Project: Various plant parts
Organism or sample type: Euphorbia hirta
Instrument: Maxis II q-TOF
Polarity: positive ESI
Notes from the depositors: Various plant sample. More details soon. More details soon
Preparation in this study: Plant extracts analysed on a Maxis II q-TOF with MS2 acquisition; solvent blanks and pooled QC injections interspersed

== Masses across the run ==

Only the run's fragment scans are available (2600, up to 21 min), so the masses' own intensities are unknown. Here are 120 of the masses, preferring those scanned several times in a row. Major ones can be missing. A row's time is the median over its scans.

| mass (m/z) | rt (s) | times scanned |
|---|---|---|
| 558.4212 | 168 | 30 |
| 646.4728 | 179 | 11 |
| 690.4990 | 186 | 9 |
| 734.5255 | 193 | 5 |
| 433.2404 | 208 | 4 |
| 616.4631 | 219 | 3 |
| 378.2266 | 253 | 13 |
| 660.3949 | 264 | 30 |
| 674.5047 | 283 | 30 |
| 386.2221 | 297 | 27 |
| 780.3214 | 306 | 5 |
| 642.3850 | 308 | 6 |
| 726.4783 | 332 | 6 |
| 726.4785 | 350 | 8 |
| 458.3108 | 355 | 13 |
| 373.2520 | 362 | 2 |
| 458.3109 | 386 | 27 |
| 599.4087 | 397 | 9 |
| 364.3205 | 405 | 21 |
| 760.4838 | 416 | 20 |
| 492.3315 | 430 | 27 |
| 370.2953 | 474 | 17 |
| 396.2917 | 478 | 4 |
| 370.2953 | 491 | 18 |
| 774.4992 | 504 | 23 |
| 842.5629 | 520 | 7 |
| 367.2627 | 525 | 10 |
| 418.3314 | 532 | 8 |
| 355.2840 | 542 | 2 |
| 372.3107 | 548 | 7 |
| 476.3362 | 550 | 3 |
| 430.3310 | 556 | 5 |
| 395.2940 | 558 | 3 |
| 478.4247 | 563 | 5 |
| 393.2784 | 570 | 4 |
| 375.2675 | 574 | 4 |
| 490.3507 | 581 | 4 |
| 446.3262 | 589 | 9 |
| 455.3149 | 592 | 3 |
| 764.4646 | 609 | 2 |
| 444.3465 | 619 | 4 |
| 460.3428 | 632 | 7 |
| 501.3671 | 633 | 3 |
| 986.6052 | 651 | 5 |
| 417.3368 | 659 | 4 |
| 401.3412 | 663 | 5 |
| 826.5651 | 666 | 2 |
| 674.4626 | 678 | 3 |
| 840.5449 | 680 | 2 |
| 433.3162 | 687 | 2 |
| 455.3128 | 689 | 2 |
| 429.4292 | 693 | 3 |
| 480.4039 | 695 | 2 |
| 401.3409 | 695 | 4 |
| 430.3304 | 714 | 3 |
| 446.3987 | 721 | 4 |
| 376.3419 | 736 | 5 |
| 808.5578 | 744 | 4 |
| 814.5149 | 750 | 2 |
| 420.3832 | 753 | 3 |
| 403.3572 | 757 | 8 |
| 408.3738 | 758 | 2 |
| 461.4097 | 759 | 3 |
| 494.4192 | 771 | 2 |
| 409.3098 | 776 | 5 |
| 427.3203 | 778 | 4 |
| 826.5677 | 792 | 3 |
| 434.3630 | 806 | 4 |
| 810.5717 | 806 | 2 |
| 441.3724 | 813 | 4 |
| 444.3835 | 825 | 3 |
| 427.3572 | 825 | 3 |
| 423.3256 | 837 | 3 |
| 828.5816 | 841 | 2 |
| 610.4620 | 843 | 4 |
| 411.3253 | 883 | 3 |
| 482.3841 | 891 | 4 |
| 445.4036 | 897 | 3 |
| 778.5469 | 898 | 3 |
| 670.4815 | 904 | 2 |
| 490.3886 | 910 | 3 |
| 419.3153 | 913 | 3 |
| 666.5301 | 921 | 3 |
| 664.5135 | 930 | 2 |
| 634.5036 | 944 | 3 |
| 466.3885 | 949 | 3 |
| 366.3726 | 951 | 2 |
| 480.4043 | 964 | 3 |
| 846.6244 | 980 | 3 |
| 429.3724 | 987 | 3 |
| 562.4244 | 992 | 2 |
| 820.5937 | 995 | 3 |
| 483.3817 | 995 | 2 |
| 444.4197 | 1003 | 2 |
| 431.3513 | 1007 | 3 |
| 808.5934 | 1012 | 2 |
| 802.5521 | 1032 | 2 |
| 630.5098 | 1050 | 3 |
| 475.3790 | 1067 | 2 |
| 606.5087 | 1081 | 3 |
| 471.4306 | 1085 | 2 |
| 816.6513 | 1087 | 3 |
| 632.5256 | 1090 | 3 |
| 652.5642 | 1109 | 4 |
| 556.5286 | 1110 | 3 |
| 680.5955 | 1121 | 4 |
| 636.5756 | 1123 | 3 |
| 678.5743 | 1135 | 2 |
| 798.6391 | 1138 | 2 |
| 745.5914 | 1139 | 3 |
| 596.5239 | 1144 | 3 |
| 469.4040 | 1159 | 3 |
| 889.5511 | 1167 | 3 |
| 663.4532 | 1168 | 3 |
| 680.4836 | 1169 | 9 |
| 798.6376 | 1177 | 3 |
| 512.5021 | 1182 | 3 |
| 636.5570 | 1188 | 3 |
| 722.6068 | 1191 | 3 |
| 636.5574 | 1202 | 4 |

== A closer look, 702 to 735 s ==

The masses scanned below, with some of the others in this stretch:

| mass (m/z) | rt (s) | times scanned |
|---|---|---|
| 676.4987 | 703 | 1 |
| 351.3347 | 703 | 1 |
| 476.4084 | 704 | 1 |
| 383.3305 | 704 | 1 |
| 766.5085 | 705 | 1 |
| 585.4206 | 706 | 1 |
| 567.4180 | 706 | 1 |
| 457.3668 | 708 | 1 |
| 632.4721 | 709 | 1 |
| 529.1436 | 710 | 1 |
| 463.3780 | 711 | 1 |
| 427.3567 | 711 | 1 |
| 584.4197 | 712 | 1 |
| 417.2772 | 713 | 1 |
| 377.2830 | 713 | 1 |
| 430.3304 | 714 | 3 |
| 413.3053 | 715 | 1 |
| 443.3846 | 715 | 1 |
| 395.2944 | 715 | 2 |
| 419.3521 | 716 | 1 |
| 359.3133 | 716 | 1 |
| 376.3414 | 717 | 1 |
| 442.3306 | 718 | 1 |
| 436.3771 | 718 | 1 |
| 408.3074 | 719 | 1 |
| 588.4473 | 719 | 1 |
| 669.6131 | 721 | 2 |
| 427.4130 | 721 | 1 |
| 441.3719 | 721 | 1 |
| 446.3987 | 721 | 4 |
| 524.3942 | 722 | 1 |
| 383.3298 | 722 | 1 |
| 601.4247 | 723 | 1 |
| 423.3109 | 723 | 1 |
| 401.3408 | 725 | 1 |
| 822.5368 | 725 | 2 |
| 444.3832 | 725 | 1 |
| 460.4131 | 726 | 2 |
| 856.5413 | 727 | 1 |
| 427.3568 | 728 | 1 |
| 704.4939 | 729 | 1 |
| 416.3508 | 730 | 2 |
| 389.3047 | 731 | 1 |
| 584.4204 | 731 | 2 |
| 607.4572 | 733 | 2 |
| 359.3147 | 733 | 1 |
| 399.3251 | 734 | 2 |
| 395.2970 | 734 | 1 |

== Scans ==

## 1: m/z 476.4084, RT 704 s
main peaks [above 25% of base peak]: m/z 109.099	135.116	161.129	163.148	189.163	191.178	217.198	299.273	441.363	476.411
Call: Ion formula probably C30H54NO3+.

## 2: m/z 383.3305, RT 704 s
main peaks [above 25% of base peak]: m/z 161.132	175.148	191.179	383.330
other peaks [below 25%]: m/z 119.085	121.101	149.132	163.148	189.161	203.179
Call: Ion formula C27H43O+; adduct and structure open. Confidence 0.99.
Annotated peaks:
  119.085 = C9H11+
  163.148 = C12H19+
  175.148 = C13H19+
  191.179 = C14H23+
  203.179 = C15H23+
  383.330 = C27H43O+ (precursor)

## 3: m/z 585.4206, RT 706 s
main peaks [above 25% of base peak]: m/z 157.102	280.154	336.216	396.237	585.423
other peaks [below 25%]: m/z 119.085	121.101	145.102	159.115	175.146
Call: By mass alone: 119.085 C9H11+.

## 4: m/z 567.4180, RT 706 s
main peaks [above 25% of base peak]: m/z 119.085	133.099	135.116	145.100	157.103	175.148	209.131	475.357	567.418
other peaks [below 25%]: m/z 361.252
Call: Likely formula C40H54O2 ([M+H]+, ion C40H55O2+).

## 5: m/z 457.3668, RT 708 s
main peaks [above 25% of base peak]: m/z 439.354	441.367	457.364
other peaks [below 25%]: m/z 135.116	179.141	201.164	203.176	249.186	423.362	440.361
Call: Ion formula C30H49O3+; adduct and structure open.

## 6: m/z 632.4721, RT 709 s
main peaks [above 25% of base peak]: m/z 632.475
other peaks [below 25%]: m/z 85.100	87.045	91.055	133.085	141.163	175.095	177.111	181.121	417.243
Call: By mass alone: 141.163 C10H21+, 91.055 C7H7+. Commonly read as 91.055 (benzyl or tropylium), though other structures fit.

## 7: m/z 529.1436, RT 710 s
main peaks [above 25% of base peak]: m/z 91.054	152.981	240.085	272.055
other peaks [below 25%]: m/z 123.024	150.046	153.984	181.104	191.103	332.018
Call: By mass alone: 91.054 C7H7+. Commonly read as 91.054 (benzyl or tropylium), though other structures fit. Ranked ion formulas (unconfirmed): C24H30N2NaO6S2+ 0.11.

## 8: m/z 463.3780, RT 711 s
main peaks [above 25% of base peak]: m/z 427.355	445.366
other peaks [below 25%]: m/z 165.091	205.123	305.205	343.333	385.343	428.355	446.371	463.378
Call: Likely formula C29H50O4 ([M+H]+, ion C29H51O4+). Confidence 0.81.
Annotated peaks:
  165.091 = C10H13O2+
  427.355 = C29H47O2+ (2 H2O lost)
  445.366 = C29H49O3+ (H2O lost)
  463.378 = C29H51O4+ (precursor)

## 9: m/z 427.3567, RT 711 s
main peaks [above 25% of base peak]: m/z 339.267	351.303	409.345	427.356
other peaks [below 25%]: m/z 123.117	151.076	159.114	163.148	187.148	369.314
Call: Ion formula C29H47O2+; adduct and structure open.

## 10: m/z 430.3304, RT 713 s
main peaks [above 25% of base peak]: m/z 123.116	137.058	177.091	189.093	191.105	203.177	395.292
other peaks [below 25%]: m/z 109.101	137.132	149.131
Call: Likely formula C27H40O3 ([M+NH4]+, ion C27H44NO3+). Confidence 0.96.
Annotated peaks:
  109.101 = C8H13+
  137.132 = C10H17+
  177.091 = C11H13O2+
  395.292 = C27H39O2+ (H2O + NH3 lost)
Structure candidates for C27H40O3 [M+NH4]+, most likely first:
  CC(C)=CC(O)CC(C)=CCCC(C)=CCCC1(C)CCc2cc(O)cc(C)c2O1, p=10%
  CC(=CCCC1(C)CCc2cc(O)cc(C)c2O1)CCC=C(C)CCC1OC1(C)C, p=4%
  other, p=86%

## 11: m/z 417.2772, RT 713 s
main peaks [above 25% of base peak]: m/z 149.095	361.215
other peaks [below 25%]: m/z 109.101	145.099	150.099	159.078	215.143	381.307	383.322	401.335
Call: Mass differences fit C4H8 to 361.215. By mass alone: 109.101 C8H13+. Ranked ion formulas (unconfirmed): C21H41N2O4S+ 0.08.

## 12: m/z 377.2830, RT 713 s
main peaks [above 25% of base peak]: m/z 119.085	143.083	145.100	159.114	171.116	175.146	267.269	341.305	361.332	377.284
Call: Ion formula probably C27H37O+. Possibly formed in the source.

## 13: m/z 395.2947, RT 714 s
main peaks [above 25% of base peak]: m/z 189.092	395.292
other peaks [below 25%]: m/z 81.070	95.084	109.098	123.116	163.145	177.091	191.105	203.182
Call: Elutes with scan 10, and together they fit one molecule, C27H40O3, as [M+NH4]+ there and [M+H-H2O]+ here. That would make the ion C27H39O2+.

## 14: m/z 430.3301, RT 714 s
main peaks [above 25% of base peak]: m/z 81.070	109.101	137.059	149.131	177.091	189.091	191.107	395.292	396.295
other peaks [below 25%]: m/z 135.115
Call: Likely formula C27H40O3 ([M+NH4]+, ion C27H44NO3+). Confidence 0.97.
Annotated peaks:
  81.070 = C6H9+
  109.101 = C8H13+
  137.059 = C8H9O2+
  177.091 = C11H13O2+
  189.091 = C12H13O2+
  191.107 = C12H15O2+
  395.292 = C27H39O2+ (H2O + NH3 lost)
Structure candidates for C27H40O3 [M+NH4]+, most likely first:
  CC(C)=CC(O)CC(C)=CCCC(C)=CCCC1(C)CCc2cc(O)cc(C)c2O1, p=10%
  CC(=CCCC1(C)CCc2cc(O)cc(C)c2O1)CCC=C(C)CCC1OC1(C)C, p=4%
  other, p=86%

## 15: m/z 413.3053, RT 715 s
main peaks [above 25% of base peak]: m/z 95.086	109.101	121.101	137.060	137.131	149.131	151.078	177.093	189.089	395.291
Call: Elutes with scan 10, and the two masses fit one molecule, C27H40O3, as [M+NH4]+ there and [M+H]+ here. So this ion is probably C27H41O3+.

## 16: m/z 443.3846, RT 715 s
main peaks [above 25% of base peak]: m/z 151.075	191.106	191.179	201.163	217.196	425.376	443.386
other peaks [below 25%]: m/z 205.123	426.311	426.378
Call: By mass alone: 151.075 C9H11O2+.

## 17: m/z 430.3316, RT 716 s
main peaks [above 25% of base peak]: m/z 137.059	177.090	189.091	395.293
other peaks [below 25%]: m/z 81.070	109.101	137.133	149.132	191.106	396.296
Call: Likely formula C27H40O3 ([M+NH4]+, ion C27H44NO3+). Confidence 0.97. Likely class: Prenol lipids.
Annotated peaks:
  81.070 = C6H9+
  109.101 = C8H13+
  137.059 = C8H9O2+
  137.133 = C10H17+
  177.090 = C11H13O2+
  189.091 = C12H13O2+
  191.106 = C12H15O2+
  395.293 = C27H39O2+ (H2O + NH3 lost)
Structure candidates for C27H40O3 [M+NH4]+, most likely first:
  CC(C)=CC(O)CC(C)=CCCC(C)=CCCC1(C)CCc2cc(O)cc(C)c2O1, p=10%
  CC(=CCCC1(C)CCc2cc(O)cc(C)c2O1)CCC=C(C)CCC1OC1(C)C, p=4%
  other, p=86%

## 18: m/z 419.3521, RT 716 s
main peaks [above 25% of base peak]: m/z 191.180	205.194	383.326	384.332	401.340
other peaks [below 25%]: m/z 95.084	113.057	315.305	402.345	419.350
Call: Ion formula probably C27H47O3+. This ion alone may not settle the call.

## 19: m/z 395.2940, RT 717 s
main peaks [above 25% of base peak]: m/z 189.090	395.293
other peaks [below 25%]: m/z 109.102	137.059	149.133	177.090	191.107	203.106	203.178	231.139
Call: Comes out with scan 10, and together they fit one molecule, C27H40O3, as [M+NH4]+ there and [M+H-H2O]+ here. That would make the ion C27H39O2+.
Annotated peaks:
  109.102 = C8H13+
  137.059 = C8H9O2+
  177.090 = C11H13O2+
  189.090 = C12H13O2+
  203.106 = C13H15O2+
  203.178 = C15H23+
  395.293 = C27H39O2+ (precursor)

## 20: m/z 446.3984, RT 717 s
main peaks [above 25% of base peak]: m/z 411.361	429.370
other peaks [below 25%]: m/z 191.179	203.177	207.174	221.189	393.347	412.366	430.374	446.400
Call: Likely formula C29H48O2 ([M+NH4]+, ion C29H52NO2+). Confidence 0.97.
Annotated peaks:
  191.179 = C14H23+
  207.174 = C14H23O+
  411.361 = C29H47O+ (H2O + NH3 lost)
  429.370 = C29H49O2+ (NH3 lost)
  446.400 = C29H52NO2+ (precursor)

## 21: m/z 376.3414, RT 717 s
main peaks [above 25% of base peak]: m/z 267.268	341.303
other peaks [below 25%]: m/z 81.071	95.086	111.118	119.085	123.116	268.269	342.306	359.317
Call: Probably MG 18:0, C21H42O4, as [M+NH4]+. Confidence 0.72.
Annotated peaks:
  95.086 = C7H11+
  119.085 = C9H11+
  267.268 = C18H35O+
  341.303 = C21H41O3+ (H2O + NH3 lost)

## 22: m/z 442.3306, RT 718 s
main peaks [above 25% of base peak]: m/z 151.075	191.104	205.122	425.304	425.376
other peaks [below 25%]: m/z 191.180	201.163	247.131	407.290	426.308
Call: Likely formula C28H40O3 ([M+NH4]+, ion C28H44NO3+). Confidence 0.96.
Annotated peaks:
  151.075 = C9H11O2+
  201.163 = C15H21+
  205.122 = C13H17O2+
  425.304 = C28H41O3+ (NH3 lost)

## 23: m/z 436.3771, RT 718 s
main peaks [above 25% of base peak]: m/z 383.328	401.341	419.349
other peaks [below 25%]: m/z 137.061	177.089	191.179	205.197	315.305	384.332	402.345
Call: Likely formula C27H46O3 ([M+NH4]+, ion C27H50NO3+).

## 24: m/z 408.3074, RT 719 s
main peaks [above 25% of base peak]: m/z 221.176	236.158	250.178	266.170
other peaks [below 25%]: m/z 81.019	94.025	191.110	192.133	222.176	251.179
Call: No confident match or formula.

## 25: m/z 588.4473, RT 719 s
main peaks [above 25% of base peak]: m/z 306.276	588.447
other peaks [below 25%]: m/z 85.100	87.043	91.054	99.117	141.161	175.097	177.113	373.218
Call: Ion formula probably C32H62NO8+. The call may need more than this one scan.

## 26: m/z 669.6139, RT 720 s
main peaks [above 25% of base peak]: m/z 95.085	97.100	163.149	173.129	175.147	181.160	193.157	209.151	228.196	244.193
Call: By mass alone: 97.100 C7H13+, 95.085 C7H11+.

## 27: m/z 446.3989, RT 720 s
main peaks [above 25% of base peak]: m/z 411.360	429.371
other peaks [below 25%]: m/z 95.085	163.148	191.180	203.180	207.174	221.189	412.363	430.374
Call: Ion formula C29H52NO2+; adduct and structure open. Confidence 1.00.
Annotated peaks:
  191.180 = C14H23+
  221.189 = C15H25O+
  411.360 = C29H47O+ (H2O + NH3 lost)
  429.371 = C29H49O2+ (NH3 lost)

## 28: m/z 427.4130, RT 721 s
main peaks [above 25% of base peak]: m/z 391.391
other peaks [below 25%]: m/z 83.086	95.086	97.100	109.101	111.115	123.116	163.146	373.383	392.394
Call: Ion formula probably C27H55O3+. Confidence 0.68.
Annotated peaks:
  83.086 = C6H11+
  95.086 = C7H11+
  109.101 = C8H13+
  373.383 = C27H49+ (3 H2O lost)
  391.391 = C27H51O+ (2 H2O lost)

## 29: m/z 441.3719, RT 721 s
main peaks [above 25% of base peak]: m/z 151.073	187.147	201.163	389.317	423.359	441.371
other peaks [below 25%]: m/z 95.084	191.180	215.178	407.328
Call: Ion formula C30H49O2+; adduct and structure open.

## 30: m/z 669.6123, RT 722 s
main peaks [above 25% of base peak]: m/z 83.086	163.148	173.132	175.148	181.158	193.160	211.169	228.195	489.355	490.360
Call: By mass alone: 173.132 C13H17+, 163.148 C12H19+, 83.086 C6H11+.

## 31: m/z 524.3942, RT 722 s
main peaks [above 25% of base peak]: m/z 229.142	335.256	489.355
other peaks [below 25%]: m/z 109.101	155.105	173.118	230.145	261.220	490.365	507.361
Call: Ion formula probably C30H54NO6+.
Annotated peaks:
  109.101 = C8H13+
  229.142 = C12H21O4+
  261.220 = C18H29O+
  335.256 = C21H35O3+
  489.355 = C30H49O5+ (H2O + NH3 lost)

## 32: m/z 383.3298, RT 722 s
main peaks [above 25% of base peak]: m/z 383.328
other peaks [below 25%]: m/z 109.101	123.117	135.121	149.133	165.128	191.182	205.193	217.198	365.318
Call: Ion formula C27H43O+; adduct and structure open.

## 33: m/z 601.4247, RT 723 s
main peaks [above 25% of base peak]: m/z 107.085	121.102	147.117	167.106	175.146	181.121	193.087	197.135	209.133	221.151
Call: Ion formula C40H57O4+; adduct and structure open.

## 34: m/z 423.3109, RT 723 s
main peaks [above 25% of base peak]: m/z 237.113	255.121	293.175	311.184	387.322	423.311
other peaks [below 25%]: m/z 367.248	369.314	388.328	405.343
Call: Ion formula probably C25H43O5+. Confidence 0.58.
Annotated peaks:
  237.113 = C13H17O4+
  293.175 = C17H25O4+
  311.184 = C17H27O5+
  367.248 = C21H35O5+ (C4H8 lost)
  423.311 = C25H43O5+ (precursor)

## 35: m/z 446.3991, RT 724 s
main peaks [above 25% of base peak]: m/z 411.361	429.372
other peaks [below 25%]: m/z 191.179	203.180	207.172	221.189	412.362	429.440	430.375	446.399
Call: Likely formula C29H48O2 ([M+NH4]+, ion C29H52NO2+). Confidence 0.96.
Annotated peaks:
  191.179 = C14H23+
  203.180 = C15H23+
  411.361 = C29H47O+ (H2O + NH3 lost)
  429.372 = C29H49O2+ (NH3 lost)
  446.399 = C29H52NO2+ (precursor)

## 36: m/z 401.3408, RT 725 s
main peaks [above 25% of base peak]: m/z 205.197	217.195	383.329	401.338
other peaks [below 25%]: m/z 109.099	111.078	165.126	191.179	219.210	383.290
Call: Mass differences fit H2O to 383.329.

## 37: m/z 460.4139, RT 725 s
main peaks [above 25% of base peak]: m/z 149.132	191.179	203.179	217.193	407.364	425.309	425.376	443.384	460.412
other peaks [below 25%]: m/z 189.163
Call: Likely formula C30H50O2 ([M+NH4]+, ion C30H54NO2+). Confidence 0.94.
Annotated peaks:
  189.163 = C14H21+
  191.179 = C14H23+
  203.179 = C15H23+
  425.376 = C30H49O+ (H2O + NH3 lost)
  460.412 = C30H54NO2+ (precursor)

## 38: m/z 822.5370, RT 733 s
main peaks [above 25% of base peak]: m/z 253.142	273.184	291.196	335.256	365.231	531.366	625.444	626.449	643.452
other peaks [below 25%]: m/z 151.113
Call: No confident match or formula.

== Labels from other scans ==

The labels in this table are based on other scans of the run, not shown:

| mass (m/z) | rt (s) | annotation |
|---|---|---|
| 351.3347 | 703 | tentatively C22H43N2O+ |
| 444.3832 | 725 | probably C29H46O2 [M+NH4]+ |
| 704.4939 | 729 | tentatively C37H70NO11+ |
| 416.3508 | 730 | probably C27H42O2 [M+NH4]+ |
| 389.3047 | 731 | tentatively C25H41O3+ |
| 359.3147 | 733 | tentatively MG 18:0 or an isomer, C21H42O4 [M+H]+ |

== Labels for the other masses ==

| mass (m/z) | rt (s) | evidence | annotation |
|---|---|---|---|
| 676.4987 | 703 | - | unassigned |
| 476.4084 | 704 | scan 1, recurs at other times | tentatively C30H54NO3+ (perhaps background, or a peak's tail) |
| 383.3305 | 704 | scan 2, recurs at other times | C27H43O+ (perhaps background, or a peak's tail) |
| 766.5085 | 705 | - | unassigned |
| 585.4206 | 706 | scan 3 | unassigned |
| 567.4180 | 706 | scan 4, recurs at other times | probably C40H54O2 [M+H]+ (perhaps background, or a peak's tail) |
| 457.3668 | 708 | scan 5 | probably C30H49O3+ |
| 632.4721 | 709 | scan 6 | unassigned |
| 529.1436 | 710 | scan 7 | unassigned |
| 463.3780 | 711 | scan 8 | probably C29H50O4 [M+H]+ |
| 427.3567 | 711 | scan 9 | probably C29H47O2+ |
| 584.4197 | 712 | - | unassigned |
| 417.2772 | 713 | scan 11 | unassigned |
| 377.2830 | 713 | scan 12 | tentatively C27H37O+ |
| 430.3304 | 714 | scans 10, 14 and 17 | probably C27H40O3 [M+NH4]+ |
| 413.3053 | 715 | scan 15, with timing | probably [M+H]+ of the molecule that gives 430.3304 (C27H40O3) |
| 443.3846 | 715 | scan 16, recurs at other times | unassigned (perhaps background, or a peak's tail) |
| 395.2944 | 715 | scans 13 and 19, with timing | probably [M+H-H2O]+ of the molecule that gives 430.3304 (C27H40O3) |
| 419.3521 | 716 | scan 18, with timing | probably [M+H]+ of the molecule that gives 436.3771 (C27H46O3) |
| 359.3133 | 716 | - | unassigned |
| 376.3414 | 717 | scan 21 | likely MG 18:0, C21H42O4 [M+NH4]+ |
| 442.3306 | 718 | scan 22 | probably C28H40O3 [M+NH4]+ |
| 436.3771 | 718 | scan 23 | probably C27H46O3 [M+NH4]+ |
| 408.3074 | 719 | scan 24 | unassigned |
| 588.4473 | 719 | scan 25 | tentatively C32H62NO8+ |
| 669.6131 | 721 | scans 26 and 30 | unassigned |
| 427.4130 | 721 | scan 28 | tentatively C27H55O3+ |
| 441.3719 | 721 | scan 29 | probably C30H49O2+ |
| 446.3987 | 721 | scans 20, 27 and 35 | probably C29H48O2 [M+NH4]+ |
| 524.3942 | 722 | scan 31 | tentatively C30H54NO6+ |
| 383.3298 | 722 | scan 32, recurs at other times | probably C27H43O+ (perhaps background, or a peak's tail) |
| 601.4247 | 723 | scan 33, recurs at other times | probably C40H57O4+ (perhaps background, or a peak's tail) |
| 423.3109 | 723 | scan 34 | tentatively C25H43O5+ |
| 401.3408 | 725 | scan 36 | unassigned |
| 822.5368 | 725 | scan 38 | unassigned |
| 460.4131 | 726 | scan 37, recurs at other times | probably C30H50O2 [M+NH4]+ (perhaps background, or a peak's tail) |
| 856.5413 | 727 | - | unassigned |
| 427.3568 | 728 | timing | probably [M+H]+ of the molecule that gives 444.3832 (C29H46O2) |
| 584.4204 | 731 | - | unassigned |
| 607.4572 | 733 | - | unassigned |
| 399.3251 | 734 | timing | probably [M+H]+ of the molecule that gives 416.3508 (C27H42O2) |
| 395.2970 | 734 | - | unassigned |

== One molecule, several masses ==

- At 714 s, 3 masses probably come from one molecule, C27H40O3: 430.3304 [M+NH4]+, 413.3053 [M+H]+ and 395.2944 [M+H-H2O]+.
- At 718 s, 2 masses probably come from one molecule, C27H46O3: 436.3771 [M+NH4]+ and 419.3521 [M+H]+.
- At 725 s, 2 masses probably come from one molecule, C29H46O2: 444.3832 [M+NH4]+ and 427.3568 [M+H]+.
- At 730 s, 2 masses probably come from one molecule, C27H42O2: 416.3508 [M+NH4]+ and 399.3251 [M+H]+.